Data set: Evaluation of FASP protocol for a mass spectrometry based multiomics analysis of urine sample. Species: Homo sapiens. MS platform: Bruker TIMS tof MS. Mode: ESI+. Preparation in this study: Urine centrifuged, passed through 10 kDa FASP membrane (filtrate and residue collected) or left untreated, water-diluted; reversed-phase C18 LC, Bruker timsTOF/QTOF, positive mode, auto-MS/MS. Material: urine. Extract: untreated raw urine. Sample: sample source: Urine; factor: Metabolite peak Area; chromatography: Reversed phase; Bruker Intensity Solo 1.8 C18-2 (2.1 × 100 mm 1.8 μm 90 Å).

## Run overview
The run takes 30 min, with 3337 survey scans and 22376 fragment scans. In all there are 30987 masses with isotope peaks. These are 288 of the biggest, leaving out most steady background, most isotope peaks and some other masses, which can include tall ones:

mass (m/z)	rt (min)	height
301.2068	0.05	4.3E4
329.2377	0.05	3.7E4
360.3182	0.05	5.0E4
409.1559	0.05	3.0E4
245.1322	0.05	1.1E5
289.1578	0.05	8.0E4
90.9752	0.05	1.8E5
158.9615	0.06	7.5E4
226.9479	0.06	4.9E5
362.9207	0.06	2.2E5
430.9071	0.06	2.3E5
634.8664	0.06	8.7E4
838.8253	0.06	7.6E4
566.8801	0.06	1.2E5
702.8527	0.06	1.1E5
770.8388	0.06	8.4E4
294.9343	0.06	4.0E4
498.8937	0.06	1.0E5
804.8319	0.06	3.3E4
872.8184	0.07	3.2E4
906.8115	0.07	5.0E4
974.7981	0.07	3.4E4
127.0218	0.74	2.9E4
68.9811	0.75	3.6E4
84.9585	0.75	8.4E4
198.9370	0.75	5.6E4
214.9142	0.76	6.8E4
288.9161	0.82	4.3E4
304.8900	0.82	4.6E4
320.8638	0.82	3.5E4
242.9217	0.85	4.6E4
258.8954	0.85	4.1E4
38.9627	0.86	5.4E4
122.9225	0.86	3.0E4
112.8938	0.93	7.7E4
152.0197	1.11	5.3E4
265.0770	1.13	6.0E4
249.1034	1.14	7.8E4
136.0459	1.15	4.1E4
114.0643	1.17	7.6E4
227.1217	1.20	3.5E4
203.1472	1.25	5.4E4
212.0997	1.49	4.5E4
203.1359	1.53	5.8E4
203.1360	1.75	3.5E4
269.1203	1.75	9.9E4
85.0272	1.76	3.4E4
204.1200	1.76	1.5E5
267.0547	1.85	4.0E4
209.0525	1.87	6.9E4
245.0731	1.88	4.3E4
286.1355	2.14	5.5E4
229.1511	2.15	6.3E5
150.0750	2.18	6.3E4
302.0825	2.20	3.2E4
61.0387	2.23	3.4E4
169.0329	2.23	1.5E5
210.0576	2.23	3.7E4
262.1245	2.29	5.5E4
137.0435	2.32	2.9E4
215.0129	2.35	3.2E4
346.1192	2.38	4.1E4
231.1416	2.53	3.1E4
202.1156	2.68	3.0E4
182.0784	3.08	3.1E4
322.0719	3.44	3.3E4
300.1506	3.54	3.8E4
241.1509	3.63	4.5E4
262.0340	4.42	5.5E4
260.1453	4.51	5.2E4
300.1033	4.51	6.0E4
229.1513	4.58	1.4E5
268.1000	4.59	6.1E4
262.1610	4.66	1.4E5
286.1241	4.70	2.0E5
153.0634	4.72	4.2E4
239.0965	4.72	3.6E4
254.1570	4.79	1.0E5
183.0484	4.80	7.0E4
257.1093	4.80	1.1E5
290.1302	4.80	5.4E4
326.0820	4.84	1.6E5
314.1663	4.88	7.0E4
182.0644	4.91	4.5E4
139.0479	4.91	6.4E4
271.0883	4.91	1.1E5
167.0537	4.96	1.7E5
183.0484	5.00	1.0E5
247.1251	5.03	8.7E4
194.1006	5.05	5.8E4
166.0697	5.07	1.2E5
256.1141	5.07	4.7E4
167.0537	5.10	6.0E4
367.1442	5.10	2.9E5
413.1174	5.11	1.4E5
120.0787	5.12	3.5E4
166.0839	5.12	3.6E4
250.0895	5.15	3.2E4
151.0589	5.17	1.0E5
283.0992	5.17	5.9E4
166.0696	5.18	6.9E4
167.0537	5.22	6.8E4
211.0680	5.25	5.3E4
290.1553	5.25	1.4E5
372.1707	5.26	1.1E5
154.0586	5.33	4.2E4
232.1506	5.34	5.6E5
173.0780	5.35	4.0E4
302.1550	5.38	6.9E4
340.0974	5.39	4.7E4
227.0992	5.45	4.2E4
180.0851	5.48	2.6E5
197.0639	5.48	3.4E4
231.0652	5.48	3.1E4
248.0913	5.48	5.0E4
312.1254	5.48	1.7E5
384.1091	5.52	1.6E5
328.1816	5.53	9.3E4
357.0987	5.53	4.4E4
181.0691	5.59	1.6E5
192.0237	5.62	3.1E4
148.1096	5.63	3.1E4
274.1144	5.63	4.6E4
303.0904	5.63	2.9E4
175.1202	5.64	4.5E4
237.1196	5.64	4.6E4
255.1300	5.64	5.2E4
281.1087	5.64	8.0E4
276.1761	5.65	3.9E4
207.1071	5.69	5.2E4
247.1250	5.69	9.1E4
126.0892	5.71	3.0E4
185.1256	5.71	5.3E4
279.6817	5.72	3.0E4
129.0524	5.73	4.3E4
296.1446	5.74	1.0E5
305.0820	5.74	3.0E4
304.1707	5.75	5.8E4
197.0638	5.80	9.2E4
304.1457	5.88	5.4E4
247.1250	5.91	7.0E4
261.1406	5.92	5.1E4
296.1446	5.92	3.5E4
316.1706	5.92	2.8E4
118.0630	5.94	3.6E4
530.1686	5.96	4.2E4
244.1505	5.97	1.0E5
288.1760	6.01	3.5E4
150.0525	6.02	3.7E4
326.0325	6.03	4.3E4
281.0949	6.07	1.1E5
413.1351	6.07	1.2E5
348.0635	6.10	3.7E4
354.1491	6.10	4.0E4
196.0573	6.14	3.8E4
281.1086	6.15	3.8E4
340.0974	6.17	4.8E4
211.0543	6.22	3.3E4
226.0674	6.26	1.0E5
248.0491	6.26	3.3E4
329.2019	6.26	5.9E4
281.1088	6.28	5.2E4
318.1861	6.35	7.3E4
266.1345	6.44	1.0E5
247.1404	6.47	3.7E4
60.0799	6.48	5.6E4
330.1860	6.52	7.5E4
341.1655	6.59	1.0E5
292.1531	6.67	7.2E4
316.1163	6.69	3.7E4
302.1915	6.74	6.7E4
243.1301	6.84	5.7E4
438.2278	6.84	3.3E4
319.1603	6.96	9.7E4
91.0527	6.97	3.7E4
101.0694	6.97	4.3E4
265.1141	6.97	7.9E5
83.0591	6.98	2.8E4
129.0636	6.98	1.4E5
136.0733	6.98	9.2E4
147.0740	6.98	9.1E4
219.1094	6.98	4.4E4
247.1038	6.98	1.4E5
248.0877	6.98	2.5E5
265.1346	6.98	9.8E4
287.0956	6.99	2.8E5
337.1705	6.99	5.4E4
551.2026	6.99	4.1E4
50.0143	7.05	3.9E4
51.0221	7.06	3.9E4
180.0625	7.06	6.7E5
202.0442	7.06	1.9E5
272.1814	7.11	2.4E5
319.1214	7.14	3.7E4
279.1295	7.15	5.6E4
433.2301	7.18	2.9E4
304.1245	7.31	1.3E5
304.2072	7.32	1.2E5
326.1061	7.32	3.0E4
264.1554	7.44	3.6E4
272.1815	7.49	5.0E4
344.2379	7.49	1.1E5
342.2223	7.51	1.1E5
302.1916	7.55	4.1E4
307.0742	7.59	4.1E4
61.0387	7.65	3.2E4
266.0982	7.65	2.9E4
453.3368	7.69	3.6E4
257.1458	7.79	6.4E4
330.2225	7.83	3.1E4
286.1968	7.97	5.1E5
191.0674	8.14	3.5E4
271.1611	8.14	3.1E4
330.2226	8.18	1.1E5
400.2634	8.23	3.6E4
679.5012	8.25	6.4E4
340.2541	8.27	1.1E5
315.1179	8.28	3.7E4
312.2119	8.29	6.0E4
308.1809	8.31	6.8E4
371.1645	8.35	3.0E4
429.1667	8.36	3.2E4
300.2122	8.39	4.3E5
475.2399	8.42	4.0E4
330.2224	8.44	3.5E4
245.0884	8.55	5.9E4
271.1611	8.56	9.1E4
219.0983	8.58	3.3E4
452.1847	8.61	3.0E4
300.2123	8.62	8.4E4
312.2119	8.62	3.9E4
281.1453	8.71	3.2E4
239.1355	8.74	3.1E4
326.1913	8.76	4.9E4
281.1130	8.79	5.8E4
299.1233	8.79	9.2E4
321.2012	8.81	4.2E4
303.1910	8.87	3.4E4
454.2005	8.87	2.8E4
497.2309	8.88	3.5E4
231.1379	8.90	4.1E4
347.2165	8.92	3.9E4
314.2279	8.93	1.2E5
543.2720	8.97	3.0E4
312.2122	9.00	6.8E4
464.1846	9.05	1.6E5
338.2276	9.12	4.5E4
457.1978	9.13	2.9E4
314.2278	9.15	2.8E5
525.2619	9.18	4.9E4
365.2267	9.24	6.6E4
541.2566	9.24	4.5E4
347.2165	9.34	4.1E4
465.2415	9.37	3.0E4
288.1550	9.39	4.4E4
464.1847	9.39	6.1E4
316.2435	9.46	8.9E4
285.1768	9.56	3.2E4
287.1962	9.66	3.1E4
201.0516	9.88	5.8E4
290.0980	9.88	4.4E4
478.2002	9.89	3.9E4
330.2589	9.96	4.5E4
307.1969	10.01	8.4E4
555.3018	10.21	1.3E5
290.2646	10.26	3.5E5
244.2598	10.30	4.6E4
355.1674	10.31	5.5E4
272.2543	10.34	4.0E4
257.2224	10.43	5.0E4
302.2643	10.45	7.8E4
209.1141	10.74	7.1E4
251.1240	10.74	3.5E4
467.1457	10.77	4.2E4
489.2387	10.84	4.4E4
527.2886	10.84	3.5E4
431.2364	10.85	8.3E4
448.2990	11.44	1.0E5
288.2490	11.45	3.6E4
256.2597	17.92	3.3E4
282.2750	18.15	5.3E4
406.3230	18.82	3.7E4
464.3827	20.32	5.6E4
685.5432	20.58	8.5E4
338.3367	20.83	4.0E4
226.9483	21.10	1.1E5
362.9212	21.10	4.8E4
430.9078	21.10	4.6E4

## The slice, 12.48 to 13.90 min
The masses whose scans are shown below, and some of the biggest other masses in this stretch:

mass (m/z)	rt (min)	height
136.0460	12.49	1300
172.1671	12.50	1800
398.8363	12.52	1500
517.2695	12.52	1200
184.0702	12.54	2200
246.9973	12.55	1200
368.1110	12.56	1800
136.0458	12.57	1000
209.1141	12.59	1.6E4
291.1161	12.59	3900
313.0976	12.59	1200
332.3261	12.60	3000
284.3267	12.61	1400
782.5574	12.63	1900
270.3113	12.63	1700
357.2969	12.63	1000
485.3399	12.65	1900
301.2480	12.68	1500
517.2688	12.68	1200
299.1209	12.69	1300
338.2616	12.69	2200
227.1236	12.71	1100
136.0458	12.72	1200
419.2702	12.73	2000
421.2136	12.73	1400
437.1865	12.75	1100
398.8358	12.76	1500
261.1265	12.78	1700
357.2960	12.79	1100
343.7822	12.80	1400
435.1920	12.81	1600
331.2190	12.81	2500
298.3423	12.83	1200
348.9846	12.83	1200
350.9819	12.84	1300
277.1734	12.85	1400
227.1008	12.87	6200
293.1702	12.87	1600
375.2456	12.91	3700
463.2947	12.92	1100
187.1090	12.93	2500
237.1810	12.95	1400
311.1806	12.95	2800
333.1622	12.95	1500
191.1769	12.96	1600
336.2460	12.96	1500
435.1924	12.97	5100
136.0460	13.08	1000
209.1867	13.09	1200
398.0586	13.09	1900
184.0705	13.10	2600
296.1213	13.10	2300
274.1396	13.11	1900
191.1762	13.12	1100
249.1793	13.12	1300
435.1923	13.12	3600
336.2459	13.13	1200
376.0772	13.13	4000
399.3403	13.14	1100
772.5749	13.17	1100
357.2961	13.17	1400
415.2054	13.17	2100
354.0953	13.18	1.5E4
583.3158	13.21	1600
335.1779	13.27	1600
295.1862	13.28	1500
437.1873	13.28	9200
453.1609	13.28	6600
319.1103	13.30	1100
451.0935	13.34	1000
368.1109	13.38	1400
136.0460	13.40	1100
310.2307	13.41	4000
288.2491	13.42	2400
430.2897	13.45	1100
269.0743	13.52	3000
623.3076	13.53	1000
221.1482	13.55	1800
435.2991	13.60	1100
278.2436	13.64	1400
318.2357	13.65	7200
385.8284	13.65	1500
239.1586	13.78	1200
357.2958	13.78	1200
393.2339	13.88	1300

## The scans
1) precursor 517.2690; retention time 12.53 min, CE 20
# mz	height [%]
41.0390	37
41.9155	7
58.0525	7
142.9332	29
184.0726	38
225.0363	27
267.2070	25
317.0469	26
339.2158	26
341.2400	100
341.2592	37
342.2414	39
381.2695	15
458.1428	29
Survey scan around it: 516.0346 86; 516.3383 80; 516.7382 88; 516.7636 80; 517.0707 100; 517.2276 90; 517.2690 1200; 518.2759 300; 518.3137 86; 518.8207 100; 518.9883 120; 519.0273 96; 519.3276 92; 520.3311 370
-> Precursor loses C6H8O6 to 341.2400. Fragments with one fitting formula: 41.0390 C3H5+.

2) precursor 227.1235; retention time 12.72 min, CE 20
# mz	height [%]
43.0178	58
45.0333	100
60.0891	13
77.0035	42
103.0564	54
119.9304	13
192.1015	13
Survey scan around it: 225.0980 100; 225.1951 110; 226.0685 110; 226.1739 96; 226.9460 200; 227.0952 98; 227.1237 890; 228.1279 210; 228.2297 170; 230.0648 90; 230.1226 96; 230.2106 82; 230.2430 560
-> Fragments with one fitting formula: 45.0333 C2H5O+, 43.0178 C2H3O+.

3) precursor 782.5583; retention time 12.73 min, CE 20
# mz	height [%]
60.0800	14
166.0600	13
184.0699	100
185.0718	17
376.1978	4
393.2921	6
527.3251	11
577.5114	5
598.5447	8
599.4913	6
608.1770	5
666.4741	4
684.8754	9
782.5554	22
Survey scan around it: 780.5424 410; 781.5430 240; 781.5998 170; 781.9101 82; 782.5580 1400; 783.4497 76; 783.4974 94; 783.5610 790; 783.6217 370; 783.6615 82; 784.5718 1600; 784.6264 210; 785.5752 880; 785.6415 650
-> Ion formula probably C42H82NNaO8P+.
Peak formulas, by exact mass:
m/z 60.0800 C3H10N+
m/z 666.4741 C36H70NNaO6P+
m/z 782.5554 precursor

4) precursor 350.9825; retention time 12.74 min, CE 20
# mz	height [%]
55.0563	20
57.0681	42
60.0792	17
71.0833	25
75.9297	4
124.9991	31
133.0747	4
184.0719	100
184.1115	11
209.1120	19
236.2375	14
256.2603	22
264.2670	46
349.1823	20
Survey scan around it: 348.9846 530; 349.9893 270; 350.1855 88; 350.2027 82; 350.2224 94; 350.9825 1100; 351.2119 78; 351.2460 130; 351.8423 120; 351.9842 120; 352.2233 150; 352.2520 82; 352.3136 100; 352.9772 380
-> Fragments with one fitting formula: 71.0833 C5H11+, 60.0792 C3H10N+, 57.0681 C4H9+.

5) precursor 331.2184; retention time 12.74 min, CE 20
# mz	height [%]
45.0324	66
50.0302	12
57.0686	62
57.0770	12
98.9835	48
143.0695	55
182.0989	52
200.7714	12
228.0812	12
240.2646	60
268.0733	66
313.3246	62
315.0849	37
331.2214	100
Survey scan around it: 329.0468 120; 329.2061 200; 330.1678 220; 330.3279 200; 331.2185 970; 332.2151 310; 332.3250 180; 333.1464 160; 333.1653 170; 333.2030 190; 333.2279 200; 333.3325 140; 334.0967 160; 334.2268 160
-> Fragments with one fitting formula: 57.0686 C4H9+, 45.0324 C2H5O+.

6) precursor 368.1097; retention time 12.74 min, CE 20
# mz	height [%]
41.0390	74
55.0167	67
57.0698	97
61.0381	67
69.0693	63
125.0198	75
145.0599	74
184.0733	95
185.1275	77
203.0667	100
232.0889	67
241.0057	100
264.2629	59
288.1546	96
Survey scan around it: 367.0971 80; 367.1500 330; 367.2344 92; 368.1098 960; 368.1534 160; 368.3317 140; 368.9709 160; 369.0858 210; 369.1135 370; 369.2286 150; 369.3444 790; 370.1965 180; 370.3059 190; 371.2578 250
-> Precursor loses SO3 to 288.1546. Fragments with one fitting formula: 69.0693 C5H9+, 57.0698 C4H9+, 55.0167 C3H3O+, 41.0390 C3H5+.

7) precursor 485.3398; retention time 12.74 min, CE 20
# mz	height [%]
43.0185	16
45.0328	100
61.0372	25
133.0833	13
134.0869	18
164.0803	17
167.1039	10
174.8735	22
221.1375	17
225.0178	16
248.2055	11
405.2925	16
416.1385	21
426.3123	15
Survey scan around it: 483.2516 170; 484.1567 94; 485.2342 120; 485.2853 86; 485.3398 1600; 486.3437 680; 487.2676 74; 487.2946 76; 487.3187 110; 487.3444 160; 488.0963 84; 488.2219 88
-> Fragments with one fitting formula: 45.0328 C2H5O+, 43.0185 C2H3O+.

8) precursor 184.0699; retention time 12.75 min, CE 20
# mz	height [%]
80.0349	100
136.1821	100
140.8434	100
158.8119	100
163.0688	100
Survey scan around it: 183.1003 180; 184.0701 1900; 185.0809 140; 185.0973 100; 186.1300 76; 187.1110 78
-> Ion formula probably C5H15NO4P+. May be an in-source fragment. Much of the strong signal is not assigned to this ion.

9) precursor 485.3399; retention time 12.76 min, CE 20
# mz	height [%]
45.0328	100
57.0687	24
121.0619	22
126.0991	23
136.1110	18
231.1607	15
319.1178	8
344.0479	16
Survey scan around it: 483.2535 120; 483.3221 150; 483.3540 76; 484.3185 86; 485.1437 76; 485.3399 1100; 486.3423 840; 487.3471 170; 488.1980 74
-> Fragments with one fitting formula: 57.0687 C4H9+, 45.0328 C2H5O+.

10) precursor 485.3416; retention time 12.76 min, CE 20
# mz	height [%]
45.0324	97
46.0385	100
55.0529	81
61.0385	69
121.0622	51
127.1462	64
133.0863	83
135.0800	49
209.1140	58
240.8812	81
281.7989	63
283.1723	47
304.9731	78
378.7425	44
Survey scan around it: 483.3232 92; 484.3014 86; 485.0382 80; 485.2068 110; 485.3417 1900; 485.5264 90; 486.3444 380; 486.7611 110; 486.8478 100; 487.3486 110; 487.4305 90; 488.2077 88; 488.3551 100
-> Fragments with one fitting formula: 127.1462 C9H19+, 55.0529 C4H7+, 45.0324 C2H5O+.

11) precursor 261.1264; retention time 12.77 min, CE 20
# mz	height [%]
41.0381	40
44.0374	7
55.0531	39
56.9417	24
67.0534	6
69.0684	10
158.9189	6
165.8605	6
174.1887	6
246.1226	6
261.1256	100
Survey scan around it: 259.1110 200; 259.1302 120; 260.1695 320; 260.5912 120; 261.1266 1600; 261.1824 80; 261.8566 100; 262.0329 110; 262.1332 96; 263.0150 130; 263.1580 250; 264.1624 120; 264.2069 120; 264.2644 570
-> Fragments with one fitting formula: 69.0684 C5H9+, 55.0531 C4H7+, 41.0381 C3H5+.

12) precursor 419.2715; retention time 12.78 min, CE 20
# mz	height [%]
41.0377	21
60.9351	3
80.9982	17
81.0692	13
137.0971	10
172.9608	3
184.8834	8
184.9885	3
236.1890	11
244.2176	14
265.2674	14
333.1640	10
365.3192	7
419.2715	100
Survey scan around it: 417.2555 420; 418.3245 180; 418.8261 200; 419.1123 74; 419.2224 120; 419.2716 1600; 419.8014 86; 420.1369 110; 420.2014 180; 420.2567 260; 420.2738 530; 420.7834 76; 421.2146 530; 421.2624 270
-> Fragments with one fitting formula: 137.0971 C9H13O+, 41.0377 C3H5+.

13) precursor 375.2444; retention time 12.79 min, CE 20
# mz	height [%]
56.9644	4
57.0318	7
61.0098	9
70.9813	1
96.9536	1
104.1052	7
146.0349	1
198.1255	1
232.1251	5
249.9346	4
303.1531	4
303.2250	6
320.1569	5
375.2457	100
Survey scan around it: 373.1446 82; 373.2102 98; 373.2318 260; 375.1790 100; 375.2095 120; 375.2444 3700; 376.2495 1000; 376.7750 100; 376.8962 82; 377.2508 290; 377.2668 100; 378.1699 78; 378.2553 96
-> Fragments with one fitting formula: 104.1052 C5H14NO+, 57.0318 C3H5O+. Commonly read as 104.1052 (choline), though other structures fit. Formula candidates: C22H35N2OS+, score 0.10.

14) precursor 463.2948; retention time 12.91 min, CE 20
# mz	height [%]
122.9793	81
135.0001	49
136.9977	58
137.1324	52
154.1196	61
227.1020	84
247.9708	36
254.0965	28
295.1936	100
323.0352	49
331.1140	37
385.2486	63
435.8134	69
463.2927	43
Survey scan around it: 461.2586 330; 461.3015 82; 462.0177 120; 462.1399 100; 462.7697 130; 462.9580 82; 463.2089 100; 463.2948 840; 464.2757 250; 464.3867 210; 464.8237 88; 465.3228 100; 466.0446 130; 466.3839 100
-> Precursor loses C6H6 to 385.2486. Fragments with one fitting formula: 137.1324 C10H17+.

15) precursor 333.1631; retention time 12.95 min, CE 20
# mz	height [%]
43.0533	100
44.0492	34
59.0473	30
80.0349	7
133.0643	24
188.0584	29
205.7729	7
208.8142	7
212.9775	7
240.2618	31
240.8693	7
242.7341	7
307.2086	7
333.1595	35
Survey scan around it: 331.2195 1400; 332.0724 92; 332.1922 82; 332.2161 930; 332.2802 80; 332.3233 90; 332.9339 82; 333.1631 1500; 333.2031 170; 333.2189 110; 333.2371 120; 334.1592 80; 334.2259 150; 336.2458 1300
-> Ion formula probably C17H26NaO5+. Another ion of the same compound would help confirm this.
Peak formulas, by exact mass:
m/z 43.0533 C3H7+
m/z 59.0473 C3H7O+
m/z 133.0643 C9H9O+

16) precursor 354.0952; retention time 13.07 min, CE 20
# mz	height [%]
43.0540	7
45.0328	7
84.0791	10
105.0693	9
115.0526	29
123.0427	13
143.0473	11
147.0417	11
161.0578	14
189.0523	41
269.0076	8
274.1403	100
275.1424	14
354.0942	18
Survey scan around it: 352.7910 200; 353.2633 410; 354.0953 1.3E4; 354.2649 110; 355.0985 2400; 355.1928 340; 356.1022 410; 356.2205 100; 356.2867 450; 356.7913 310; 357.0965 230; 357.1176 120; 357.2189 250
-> Ion C16H20NO6S+, likely [M+H]+ of C16H19NO6S; structure open.
Ranked candidates for C16H19NO6S [M+H]+:
O=C(C=CC=Cc1ccc(O)c(OS(=O)(=O)O)c1)N1CCCCC1 (in silico), p=0.07
O=C(C=CC=Cc1ccc(OS(=O)(=O)O)c(O)c1)N1CCCCC1 (in silico), p=0.04
none of these, p=0.89
Peak formulas, by exact mass:
m/z 43.0540 C3H7+
m/z 45.0328 C2H5O+
m/z 84.0791 C5H10N+
m/z 105.0693 C8H9+
m/z 115.0526 C9H7+
m/z 123.0427 C7H7O2+
m/z 143.0473 C10H7O+
m/z 147.0417 C9H7O2+
m/z 161.0578 C10H9O2+
m/z 189.0523 C11H9O3+
m/z 269.0076 C11H9O6S+
m/z 274.1403 C16H20NO3+

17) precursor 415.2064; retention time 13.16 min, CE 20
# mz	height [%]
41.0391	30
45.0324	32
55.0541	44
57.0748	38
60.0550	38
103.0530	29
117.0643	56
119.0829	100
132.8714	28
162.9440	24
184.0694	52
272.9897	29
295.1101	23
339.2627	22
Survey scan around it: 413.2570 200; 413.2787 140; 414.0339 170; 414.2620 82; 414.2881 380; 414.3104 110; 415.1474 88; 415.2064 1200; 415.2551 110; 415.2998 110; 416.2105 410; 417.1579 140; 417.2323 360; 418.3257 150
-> Fragments with one fitting formula: 55.0541 C4H7+, 45.0324 C2H5O+, 41.0391 C3H5+.

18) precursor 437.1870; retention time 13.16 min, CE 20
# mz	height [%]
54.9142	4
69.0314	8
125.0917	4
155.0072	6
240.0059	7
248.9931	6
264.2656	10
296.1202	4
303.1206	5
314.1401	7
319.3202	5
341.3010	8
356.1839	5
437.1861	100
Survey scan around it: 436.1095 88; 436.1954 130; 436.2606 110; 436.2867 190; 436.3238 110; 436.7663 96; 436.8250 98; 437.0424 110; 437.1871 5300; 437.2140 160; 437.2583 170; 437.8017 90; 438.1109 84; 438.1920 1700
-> Ion formula probably C24H30NaO6+. Another ion of the same compound would help confirm this.

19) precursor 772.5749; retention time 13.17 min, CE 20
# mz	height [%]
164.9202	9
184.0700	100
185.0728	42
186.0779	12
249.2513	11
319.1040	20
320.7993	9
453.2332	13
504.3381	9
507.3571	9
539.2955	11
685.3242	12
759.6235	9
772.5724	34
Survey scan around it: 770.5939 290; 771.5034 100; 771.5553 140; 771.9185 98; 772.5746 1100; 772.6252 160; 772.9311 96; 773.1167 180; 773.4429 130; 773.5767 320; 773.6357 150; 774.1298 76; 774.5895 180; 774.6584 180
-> Ion C43H83NO8P+, likely [M]+ of C43H83NO8P; structure open.
Peak formulas, by exact mass:
m/z 504.3381 C26H51NO6P+
m/z 772.5724 precursor

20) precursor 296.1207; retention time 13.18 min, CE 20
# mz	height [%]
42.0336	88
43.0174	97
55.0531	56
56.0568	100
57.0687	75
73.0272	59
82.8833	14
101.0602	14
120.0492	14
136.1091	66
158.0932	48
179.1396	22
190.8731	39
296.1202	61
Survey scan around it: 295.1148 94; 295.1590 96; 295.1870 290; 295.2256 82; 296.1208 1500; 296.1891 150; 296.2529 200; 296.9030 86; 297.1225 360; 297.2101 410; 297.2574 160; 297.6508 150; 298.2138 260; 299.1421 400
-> Fragments with one fitting formula: 73.0272 C3H5O2+, 57.0687 C4H9+, 55.0531 C4H7+, 43.0174 C2H3O+, 42.0336 C2H4N+.

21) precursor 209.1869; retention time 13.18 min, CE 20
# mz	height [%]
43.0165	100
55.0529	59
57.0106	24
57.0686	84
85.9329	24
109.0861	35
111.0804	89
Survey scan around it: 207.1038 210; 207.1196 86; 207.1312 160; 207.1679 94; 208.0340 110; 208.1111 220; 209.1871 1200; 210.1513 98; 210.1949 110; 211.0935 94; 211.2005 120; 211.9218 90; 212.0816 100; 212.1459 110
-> Fragments with one fitting formula: 57.0686 C4H9+, 55.0529 C4H7+, 43.0165 C2H3O+. Formula candidates: C14H25O+, score 0.26.

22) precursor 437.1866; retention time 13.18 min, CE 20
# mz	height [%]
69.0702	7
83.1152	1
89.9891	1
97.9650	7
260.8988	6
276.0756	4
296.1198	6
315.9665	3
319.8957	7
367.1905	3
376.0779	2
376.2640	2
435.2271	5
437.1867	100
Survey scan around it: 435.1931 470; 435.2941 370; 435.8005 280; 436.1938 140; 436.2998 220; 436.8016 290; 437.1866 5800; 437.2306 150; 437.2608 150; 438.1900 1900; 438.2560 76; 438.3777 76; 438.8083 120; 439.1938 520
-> Ion formula probably C24H30NaO6+. Another ion of the same compound would help confirm this.

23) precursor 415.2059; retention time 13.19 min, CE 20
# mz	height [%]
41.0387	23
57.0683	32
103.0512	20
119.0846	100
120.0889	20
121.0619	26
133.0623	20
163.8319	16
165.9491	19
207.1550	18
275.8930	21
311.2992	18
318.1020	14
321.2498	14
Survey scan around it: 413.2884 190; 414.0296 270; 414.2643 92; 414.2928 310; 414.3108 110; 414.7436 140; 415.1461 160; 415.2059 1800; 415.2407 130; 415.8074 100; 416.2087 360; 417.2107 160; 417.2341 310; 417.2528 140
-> Ion formula probably C24H31O6+. A better scan would help confirm this.

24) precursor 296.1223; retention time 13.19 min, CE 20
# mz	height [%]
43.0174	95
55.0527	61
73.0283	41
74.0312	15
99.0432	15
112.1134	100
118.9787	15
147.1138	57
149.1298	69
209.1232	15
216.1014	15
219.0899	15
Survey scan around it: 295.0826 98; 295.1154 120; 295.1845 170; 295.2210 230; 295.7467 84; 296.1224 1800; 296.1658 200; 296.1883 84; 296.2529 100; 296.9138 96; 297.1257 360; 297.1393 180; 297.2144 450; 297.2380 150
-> Fragments with one fitting formula: 112.1134 C7H14N+, 73.0283 C3H5O2+, 55.0527 C4H7+, 43.0174 C2H3O+.

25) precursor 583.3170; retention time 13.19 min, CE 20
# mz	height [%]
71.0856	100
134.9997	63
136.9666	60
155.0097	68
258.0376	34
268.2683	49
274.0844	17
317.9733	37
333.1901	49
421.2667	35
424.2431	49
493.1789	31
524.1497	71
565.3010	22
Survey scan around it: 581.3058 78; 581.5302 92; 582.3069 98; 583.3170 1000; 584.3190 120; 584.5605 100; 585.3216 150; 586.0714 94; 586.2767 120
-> Precursor loses C6H10O5 to 421.2667. Fragments with one fitting formula: 71.0856 C5H11+.

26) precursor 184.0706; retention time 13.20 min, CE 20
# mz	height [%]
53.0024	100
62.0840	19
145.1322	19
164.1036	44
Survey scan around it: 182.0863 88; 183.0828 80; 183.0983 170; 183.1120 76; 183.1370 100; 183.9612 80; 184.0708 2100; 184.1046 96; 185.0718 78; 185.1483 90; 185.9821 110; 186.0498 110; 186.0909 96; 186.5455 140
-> The ion is C5H15NO4P+. May be an in-source fragment.
Peak formulas, by exact mass:
m/z 53.0024 C3HO+

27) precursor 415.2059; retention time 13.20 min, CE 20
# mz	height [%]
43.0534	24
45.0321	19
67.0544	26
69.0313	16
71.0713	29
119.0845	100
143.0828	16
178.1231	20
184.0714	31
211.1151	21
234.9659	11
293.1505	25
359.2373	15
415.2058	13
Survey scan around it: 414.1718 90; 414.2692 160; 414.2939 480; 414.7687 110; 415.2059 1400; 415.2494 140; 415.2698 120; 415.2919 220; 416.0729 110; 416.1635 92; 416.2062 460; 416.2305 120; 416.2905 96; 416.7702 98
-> Fragments with one fitting formula: 45.0321 C2H5O+, 43.0534 C3H7+. Formula candidates: C19H31N2O8+, score 0.11.

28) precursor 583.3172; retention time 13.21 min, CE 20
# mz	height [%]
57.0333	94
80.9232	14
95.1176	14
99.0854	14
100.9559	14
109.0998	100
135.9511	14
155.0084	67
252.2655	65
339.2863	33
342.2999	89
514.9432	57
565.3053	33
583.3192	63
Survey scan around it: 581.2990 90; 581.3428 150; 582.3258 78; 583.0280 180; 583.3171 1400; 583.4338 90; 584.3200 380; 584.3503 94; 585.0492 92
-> Precursor loses H2O to 565.3053. Fragments with one fitting formula: 57.0333 C3H5O+. Formula candidates: C29H47N2O10+, score 0.29; C33H47N2O5S+, score 0.09.

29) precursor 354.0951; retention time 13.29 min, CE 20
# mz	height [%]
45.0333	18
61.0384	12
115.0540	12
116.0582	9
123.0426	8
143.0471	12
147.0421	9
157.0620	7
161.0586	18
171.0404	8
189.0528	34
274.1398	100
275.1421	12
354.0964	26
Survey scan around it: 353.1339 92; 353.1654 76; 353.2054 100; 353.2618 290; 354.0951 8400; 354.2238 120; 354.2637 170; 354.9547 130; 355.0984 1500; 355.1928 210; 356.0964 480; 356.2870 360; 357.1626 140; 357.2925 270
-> Ion C16H20NO6S+, likely [M+H]+ of C16H19NO6S; structure open.
Peak formulas, by exact mass:
m/z 45.0333 C2H5O+
m/z 115.0540 C9H7+
m/z 123.0426 C7H7O2+
m/z 143.0471 C10H7O+
m/z 147.0421 C9H7O2+
m/z 161.0586 C10H9O2+
m/z 189.0528 C11H9O3+
m/z 274.1398 C16H20NO3+
m/z 354.0964 precursor

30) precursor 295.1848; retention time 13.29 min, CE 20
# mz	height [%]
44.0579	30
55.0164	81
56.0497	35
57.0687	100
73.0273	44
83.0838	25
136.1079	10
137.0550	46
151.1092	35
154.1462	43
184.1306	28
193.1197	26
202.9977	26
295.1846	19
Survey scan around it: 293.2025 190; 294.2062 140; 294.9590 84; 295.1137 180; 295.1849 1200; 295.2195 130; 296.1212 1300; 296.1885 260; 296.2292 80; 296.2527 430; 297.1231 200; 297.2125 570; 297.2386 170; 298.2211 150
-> Fragments with one fitting formula: 83.0838 C6H11+, 73.0273 C3H5O2+, 57.0687 C4H9+, 56.0497 C3H6N+, 55.0164 C3H3O+. Formula candidates: C12H27N2O6+, score 0.12.

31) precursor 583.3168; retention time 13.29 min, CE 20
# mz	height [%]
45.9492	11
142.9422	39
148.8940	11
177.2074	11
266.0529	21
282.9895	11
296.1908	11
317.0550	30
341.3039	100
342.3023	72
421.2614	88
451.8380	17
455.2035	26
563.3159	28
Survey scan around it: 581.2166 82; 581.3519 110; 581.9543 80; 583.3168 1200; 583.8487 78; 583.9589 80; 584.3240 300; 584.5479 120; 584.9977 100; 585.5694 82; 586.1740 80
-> Precursor loses HF to 563.3159, C6H10O5 to 421.2614.

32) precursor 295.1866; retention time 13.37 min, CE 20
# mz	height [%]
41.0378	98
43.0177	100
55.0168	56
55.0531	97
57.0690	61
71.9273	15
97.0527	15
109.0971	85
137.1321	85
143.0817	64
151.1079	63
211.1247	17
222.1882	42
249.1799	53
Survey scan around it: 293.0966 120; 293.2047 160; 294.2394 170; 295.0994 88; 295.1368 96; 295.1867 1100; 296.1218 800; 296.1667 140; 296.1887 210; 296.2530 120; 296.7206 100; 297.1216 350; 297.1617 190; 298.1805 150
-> Precursor loses CH2O2 to 249.1799. Fragments with one fitting formula: 57.0690 C4H9+, 55.0531 C4H7+, 55.0168 C3H3O+, 43.0177 C2H3O+, 41.0378 C3H5+. Formula candidates: C15H28NaO4+, score 0.15.

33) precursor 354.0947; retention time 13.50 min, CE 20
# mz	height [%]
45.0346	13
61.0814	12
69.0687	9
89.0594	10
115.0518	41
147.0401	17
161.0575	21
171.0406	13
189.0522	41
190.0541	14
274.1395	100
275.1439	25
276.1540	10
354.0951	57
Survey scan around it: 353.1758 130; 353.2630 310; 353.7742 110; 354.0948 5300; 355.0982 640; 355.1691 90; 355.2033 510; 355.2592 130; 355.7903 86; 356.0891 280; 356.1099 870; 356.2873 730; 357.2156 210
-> Ion C16H20NO6S+, likely [M+H]+ of C16H19NO6S; structure open. A better scan would help confirm this.
Peak formulas, by exact mass:
m/z 45.0346 C2H5O+
m/z 69.0687 C5H9+
m/z 89.0594 C4H9O2+
m/z 115.0518 C9H7+
m/z 161.0575 C10H9O2+
m/z 189.0522 C11H9O3+
m/z 274.1395 C16H20NO3+
m/z 354.0951 precursor

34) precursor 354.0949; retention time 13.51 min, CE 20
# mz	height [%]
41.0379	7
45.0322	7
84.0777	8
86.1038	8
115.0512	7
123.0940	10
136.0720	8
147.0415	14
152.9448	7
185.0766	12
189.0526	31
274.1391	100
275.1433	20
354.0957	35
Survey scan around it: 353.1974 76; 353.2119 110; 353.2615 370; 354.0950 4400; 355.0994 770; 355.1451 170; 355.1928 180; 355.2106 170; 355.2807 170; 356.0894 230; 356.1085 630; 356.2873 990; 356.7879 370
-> Ion C16H20NO6S+, likely [M+H]+ of C16H19NO6S; structure open. A better scan would help confirm this.
Peak formulas, by exact mass:
m/z 41.0379 C3H5+
m/z 45.0322 C2H5O+
m/z 147.0415 C9H7O2+
m/z 189.0526 C11H9O3+
m/z 274.1391 C16H20NO3+
m/z 354.0957 precursor

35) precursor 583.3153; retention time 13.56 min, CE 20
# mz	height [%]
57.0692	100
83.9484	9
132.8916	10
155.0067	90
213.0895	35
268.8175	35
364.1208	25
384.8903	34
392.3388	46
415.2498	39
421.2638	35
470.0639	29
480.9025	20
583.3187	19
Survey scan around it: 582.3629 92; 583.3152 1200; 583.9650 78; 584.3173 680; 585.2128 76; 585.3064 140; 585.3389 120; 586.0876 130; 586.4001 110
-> Precursor loses C6H10O5 to 421.2638. Fragments with one fitting formula: 57.0692 C4H9+.

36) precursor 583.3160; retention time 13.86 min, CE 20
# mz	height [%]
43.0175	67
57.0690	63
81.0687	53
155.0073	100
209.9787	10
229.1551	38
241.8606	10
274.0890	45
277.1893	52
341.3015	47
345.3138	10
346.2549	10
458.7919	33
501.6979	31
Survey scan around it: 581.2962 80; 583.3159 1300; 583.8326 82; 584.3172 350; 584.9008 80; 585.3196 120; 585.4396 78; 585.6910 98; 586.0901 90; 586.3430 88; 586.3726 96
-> Fragments with one fitting formula: 57.0690 C4H9+, 43.0175 C2H3O+.

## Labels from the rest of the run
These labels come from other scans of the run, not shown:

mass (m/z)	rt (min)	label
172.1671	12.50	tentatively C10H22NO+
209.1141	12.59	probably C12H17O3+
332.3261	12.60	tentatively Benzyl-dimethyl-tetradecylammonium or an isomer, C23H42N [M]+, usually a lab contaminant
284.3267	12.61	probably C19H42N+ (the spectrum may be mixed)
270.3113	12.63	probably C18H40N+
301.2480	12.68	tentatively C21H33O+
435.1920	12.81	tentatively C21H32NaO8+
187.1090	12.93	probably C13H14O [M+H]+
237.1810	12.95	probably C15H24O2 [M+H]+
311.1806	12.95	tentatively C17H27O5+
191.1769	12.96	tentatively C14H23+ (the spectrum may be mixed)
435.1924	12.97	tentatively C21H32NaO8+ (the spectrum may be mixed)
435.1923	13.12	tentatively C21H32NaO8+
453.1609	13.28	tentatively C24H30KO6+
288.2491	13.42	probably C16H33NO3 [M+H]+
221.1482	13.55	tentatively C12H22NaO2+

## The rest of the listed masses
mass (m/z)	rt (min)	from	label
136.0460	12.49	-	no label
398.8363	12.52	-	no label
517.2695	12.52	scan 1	no label
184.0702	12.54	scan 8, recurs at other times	tentatively C5H15NO4P+ (the spectrum may be mixed) (perhaps background, or a peak's tail)
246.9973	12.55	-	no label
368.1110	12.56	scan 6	no label
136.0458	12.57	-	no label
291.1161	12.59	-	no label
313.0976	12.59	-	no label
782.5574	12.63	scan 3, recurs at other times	tentatively C42H82NNaO8P+ (perhaps background, or a peak's tail)
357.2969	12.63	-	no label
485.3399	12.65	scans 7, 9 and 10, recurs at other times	no label (perhaps background, or a peak's tail)
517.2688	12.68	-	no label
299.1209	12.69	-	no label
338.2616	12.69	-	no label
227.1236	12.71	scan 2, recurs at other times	no label (perhaps background, or a peak's tail)
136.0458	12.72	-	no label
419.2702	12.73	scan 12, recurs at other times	no label (perhaps background, or a peak's tail)
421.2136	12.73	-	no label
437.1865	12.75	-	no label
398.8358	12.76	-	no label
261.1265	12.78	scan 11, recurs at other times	no label (perhaps background, or a peak's tail)
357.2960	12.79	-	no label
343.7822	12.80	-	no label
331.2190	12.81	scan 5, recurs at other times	no label (perhaps background, or a peak's tail)
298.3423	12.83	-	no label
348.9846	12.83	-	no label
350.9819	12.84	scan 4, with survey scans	probably an isotope peak of 348.9846
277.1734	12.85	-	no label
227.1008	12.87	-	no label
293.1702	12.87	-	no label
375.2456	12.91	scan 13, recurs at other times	no label (perhaps background, or a peak's tail)
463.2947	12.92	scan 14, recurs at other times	no label (perhaps background, or a peak's tail)
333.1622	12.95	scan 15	tentatively C17H26NaO5+
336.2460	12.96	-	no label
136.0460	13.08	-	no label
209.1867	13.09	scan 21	no label
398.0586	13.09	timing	probably [M+2Na-H]+ of the molecule that gives 354.0953 (C16H19NO6S)
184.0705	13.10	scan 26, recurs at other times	probably C5H15NO4P+ (perhaps background, or a peak's tail)
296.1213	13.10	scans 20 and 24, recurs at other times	no label (perhaps background, or a peak's tail)
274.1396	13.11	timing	probably an in-source fragment of the molecule that gives 354.0953 (C16H19NO6S)
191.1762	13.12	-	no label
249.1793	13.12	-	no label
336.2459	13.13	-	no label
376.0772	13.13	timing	probably [M+Na]+ of the molecule that gives 354.0953 (C16H19NO6S)
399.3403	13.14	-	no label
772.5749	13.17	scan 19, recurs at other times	probably C43H83NO8P [M]+ (perhaps background, or a peak's tail)
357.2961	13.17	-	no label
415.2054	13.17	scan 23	tentatively C24H31O6+
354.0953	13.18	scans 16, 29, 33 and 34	probably C16H19NO6S [M+H]+
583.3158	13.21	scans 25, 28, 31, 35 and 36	no label
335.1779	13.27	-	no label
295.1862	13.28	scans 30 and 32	no label
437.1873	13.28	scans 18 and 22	tentatively C24H30NaO6+
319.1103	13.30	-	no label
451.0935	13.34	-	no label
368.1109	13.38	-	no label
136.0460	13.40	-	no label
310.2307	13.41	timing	probably [M+Na]+ of the molecule that gives 288.2491 (C16H33NO3)
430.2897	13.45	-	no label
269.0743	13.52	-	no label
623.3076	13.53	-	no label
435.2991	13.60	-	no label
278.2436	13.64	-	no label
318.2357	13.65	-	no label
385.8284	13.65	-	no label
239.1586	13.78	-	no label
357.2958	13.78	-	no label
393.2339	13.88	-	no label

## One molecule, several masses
- At 13.18 min, 4 masses probably come from one molecule, C16H19NO6S: 354.0953 [M+H]+, 376.0772 [M+Na]+, 398.0586 [M+2Na-H]+ and 274.1396 fragment.
- At 13.42 min, 2 masses probably come from one molecule, C16H33NO3: 288.2491 [M+H]+ and 310.2307 [M+Na]+.